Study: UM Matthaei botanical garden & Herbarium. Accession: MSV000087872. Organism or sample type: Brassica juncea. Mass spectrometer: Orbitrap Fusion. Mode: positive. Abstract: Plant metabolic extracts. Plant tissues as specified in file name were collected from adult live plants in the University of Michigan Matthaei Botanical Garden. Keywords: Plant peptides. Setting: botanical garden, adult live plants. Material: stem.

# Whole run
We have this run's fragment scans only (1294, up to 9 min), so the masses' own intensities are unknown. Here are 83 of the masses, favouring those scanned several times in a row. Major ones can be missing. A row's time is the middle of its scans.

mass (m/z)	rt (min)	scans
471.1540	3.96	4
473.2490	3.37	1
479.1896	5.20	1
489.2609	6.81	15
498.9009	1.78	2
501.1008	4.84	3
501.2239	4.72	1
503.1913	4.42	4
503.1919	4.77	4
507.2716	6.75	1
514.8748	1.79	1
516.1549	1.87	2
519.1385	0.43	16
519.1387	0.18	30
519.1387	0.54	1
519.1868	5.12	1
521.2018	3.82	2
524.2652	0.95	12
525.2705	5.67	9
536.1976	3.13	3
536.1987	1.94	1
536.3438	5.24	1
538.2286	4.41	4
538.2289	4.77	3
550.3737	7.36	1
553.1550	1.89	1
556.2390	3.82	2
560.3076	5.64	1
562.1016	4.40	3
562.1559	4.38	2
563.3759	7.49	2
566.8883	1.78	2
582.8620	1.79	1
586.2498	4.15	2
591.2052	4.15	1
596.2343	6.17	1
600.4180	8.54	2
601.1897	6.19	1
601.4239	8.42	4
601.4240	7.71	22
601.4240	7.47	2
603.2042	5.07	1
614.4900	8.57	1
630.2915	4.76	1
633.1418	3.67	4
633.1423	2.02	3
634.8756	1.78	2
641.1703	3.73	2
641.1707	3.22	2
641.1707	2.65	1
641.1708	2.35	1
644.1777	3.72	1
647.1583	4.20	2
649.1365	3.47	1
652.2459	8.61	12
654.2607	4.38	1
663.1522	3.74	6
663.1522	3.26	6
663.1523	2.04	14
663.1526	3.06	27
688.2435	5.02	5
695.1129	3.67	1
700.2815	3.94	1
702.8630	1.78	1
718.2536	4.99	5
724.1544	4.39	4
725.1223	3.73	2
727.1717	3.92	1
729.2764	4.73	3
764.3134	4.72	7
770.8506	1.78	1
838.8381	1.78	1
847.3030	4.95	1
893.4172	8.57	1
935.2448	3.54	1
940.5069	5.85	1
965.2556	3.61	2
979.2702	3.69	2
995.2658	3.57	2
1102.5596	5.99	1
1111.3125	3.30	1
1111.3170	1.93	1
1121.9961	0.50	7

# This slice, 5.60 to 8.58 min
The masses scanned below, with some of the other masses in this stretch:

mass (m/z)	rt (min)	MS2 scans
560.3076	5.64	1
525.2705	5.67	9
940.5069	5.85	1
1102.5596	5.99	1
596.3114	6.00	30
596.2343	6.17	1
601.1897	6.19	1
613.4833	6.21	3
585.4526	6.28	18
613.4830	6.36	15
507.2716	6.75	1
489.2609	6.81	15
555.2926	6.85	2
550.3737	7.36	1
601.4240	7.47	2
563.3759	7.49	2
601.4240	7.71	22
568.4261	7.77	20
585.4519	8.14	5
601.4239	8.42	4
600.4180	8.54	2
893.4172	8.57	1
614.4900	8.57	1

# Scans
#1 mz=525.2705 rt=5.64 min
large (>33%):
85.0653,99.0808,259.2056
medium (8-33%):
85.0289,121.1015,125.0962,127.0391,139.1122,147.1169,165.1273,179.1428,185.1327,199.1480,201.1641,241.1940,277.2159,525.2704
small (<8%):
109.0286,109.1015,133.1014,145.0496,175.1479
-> Mass differences fit C12H20O10 to 201.1641. Ion formula probably C27H41O10+. A better scan would help confirm this.

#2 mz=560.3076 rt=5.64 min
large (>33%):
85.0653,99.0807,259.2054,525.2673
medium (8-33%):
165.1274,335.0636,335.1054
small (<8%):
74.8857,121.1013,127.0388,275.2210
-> Ion formula probably C27H46NO11+.

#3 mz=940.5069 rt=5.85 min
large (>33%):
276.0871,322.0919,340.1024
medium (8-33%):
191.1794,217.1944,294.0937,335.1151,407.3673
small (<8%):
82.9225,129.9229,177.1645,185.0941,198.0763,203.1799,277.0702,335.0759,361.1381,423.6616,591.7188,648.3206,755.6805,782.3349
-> Ion formula probably C44H78NO20+. A better scan would help confirm this.

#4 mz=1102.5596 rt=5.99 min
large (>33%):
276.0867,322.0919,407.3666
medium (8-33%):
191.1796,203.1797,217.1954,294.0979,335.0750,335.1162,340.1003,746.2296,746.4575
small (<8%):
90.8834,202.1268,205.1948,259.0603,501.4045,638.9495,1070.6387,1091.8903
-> Ion formula probably C50H88NO25+. Another ion of the same compound would help confirm this.

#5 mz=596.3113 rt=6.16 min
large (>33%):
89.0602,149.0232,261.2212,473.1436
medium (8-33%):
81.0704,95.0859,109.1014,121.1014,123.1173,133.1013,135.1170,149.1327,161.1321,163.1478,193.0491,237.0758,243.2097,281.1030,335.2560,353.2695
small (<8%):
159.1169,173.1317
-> A weak lead: SQMG 18:3, C27H46O11S, [M+NH4]+.

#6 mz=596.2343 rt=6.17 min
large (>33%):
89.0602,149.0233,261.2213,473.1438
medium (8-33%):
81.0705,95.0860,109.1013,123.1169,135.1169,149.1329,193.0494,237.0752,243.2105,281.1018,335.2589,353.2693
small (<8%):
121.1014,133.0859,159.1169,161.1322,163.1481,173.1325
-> C28H38NO13+; most likely C28H34O13 as [M+NH4]+. No structure assigned.
Possible structures for C28H34O13 [M+NH4]+ (probability): O=C(OCCOCCO)c1ccccc1C(=O)OCCOCCOC(=O)c1ccccc1C(=O)OCCOCCO, p=26%; other, p=74%

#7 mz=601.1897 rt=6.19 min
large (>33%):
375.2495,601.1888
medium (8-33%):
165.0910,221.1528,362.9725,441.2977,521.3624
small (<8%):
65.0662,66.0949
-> Appears at about the same time as scan 6, and together they fit one molecule, C28H34O13, as [M+NH4]+ there and [M+Na]+ here. That would make the ion C28H34NaO13+.

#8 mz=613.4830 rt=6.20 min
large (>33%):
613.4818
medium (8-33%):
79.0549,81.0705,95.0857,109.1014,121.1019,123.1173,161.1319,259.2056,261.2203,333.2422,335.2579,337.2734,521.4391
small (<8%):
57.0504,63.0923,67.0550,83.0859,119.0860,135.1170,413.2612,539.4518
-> C39H65O5+; most likely C39H64O5 as [M+H]+. No structure assigned. Class: Glycerolipids.

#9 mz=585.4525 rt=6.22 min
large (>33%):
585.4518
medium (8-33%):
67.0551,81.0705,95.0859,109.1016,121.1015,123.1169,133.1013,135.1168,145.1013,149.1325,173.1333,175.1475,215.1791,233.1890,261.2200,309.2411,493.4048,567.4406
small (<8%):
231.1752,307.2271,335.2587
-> Composition C37H61O5+; not identified further.

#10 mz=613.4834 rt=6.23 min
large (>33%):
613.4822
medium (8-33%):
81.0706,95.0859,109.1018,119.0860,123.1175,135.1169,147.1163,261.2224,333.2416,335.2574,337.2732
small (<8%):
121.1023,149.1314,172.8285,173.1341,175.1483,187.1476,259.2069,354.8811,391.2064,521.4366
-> C39H65O5+; most likely C39H64O5 as [M+H]+. No structure assigned. Class: Glycerolipids.

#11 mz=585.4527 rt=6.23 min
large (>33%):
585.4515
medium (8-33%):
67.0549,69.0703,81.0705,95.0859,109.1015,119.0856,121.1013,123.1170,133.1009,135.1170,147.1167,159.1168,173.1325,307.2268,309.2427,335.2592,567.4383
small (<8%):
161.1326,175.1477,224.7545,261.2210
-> Composition C37H61O5+; not identified further. Class: Glycerolipids.

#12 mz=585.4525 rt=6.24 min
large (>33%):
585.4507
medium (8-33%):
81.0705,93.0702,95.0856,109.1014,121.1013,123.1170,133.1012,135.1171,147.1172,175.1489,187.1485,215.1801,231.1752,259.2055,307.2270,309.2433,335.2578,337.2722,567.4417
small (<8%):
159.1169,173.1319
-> Assigned product ions: 567.4417 C37H59O4+, 307.2270 C19H31O3+, 147.1172 C11H15+, 121.1013 C9H13+, 109.1014 C8H13+, 95.0856 C7H11+. Composition C37H61O5+; not identified further. Class: Glycerolipids.

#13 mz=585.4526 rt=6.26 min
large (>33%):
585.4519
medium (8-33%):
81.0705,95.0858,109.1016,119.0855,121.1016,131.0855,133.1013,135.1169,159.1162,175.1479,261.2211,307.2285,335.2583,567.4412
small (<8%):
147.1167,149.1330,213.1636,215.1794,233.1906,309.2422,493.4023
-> Composition C37H61O5+; not identified further.

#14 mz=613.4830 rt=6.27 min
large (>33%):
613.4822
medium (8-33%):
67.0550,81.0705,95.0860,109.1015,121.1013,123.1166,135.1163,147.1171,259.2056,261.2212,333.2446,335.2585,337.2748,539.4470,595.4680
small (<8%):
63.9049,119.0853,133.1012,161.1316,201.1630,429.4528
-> Fragments: 337.2748 C21H37O3+, 335.2585 C21H35O3+. C39H65O5+; most likely C39H64O5 as [M+H]+. No structure assigned. Class: Glycerolipids.

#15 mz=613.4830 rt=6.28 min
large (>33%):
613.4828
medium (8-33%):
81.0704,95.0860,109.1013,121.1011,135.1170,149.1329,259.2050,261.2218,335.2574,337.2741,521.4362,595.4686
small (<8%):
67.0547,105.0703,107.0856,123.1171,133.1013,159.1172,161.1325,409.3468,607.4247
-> Fragment formulas: 335.2574 C21H35O3+, 261.2218 C18H29O+, 259.2050 C18H27O+. C39H65O5+; most likely C39H64O5 as [M+H]+. No structure assigned. Class: Glycerolipids.

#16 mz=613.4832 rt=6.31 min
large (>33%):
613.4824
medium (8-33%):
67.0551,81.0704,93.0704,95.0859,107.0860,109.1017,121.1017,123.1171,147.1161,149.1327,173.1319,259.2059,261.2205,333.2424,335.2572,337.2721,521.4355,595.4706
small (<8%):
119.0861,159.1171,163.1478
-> Composition C39H65O5+; not identified further. Class: Glycerolipids.

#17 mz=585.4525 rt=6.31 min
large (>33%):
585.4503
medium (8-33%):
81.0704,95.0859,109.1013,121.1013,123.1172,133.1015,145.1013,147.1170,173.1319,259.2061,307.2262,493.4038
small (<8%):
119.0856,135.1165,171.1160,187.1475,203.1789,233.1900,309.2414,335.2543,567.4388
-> Composition C37H61O5+; not identified further.

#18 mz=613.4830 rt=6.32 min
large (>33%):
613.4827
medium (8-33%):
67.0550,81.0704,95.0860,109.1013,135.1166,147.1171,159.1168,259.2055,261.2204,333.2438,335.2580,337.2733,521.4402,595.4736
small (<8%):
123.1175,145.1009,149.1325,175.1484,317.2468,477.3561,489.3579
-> Composition C39H65O5+; not identified further. Class: Glycerolipids.

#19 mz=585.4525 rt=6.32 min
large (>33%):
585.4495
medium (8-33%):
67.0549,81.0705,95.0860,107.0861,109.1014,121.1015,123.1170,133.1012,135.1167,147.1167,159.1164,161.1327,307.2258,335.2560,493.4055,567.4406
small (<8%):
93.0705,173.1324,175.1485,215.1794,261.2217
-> Composition C37H61O5+; not identified further. Class: Glycerolipids.

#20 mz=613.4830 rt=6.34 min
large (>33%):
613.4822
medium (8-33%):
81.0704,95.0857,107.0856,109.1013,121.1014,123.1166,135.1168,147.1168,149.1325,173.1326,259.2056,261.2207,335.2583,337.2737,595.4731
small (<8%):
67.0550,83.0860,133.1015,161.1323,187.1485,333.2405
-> Composition C39H65O5+; not identified further. Class: Glycerolipids.

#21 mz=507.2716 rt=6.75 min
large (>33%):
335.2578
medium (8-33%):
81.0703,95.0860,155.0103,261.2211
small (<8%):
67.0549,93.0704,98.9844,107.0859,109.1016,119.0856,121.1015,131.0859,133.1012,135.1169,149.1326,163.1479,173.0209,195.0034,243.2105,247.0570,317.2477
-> Probably LPG 18:3, C24H43O9P, as [M+H]+.

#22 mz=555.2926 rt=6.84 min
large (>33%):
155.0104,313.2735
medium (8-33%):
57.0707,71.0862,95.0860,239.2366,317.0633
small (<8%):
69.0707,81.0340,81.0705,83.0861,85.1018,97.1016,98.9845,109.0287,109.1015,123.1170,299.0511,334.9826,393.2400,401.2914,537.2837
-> A weak lead: LPI 16:0, C25H49O12P, [M+H-H2O]+.

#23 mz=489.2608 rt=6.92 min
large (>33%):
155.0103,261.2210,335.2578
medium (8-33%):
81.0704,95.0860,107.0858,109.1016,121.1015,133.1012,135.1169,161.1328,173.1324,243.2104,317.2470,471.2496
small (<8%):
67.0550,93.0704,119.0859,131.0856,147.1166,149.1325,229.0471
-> Appears at about the same time as scan 21, and the two masses fit one molecule, C24H43O9P, as [M+H]+ there and [M+H-H2O]+ here. That would make the ion C24H42O8P+.

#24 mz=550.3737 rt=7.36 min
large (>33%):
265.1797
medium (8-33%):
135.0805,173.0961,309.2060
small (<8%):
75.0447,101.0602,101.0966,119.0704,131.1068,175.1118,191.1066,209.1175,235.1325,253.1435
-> Fragments: 309.2060 C18H29O4+, 265.1797 C16H25O3+, 253.1435 C14H21O4+, 173.0961 C12H13O+, 135.0805 C9H11O+, 131.1068 C7H15O2+. Tentatively CCCCOCCOCC(O)COc1ccc(C(C)(C)c2ccc(OCC(O)COCCCC)cc2)cc1 (C31H48O7, [M+NH4]+). Class: Benzene and substituted derivatives.
Possible structures for C31H48O7 [M+NH4]+ (probability): CCCCOCCOCC(O)COc1ccc(C(C)(C)c2ccc(OCC(O)COCCCC)cc2)cc1, p=65%; CC(C)COCCOCC(O)COc1ccc(C(C)(C)c2ccc(OCC(O)COCC(C)C)cc2)cc1 (in silico), p=3%; other, p=32%

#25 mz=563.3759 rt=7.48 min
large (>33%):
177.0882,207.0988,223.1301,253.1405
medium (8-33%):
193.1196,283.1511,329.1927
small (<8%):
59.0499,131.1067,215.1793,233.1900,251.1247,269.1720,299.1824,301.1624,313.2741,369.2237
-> Tentative formulas, best first: C27H56NaO10+ 0.27. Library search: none.

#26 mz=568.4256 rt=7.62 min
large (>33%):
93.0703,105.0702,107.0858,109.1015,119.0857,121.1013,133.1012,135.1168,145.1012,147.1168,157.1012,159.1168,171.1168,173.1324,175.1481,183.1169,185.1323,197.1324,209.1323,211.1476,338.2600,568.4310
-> C40H55O2+; most likely C40H54O2 as [M+H]+. No structure assigned. Class: Prenol lipids. The selected precursor is its M+1 isotope peak.

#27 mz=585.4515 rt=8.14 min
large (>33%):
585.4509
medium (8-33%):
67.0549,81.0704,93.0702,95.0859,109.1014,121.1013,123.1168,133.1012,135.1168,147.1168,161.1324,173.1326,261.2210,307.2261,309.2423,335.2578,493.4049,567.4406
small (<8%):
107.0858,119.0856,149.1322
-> Mass differences fit H2O to 567.4406. Ion formula probably C37H61O5+.

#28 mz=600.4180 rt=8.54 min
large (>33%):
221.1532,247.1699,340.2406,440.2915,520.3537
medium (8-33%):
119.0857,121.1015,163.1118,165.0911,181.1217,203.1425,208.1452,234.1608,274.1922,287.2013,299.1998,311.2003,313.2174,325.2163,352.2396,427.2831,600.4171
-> Fragments with one fitting formula: 121.1015 C9H13+, 119.0857 C9H11+. Tentative formulas, best first: C36H59NO4P+ 0.22. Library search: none.

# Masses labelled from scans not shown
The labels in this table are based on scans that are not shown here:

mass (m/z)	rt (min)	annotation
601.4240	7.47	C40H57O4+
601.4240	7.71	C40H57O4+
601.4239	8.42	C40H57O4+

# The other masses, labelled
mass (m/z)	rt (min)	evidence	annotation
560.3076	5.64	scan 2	tentatively C27H46NO11+
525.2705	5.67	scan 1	tentatively C27H41O10+
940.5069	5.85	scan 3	tentatively C44H78NO20+
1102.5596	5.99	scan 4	tentatively C50H88NO25+
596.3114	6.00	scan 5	tentatively SQMG 18:3, C27H46O11S [M+NH4]+
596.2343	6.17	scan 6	probably C28H34O13 [M+NH4]+
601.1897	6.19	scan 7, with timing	probably [M+Na]+ of the molecule that gives 596.2343 (C28H34O13)
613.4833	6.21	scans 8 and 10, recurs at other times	probably C39H64O5 [M+H]+ (perhaps background, or a peak's tail)
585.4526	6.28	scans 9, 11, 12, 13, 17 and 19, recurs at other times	C37H61O5+ (perhaps background, or a peak's tail)
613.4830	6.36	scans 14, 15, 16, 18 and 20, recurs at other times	probably C39H64O5 [M+H]+ (perhaps background, or a peak's tail)
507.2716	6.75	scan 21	likely LPG 18:3, C24H43O9P [M+H]+
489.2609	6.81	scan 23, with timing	probably [M+H-H2O]+ of the molecule that gives 507.2716 (likely LPG 18:3)
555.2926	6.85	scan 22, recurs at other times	tentatively LPI 16:0, C25H49O12P [M+H-H2O]+ (perhaps background, or a peak's tail)
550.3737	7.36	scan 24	tentatively CCCCOCCOCC(O)COc1ccc(C(C)(C)c2ccc(OCC(O)COCCCC)cc2)cc1, C31H48O7 [M+NH4]+, usually a lab contaminant
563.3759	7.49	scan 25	no label
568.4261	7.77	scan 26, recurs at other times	perhaps an isotope peak of C40H55O2+ (perhaps background, or a peak's tail)
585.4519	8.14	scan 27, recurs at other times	tentatively C37H61O5+ (perhaps background, or a peak's tail)
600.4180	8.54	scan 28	no label
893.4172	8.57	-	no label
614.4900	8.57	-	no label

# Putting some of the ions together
- At 6.17 min, 2 masses probably come from one molecule, C28H34O13: 596.2343 [M+NH4]+ and 601.1897 [M+Na]+.
- At 6.75 min, 2 masses probably come from one molecule, likely LPG 18:3 (C24H43O9P): 507.2716 [M+H]+ and 489.2609 [M+H-H2O]+.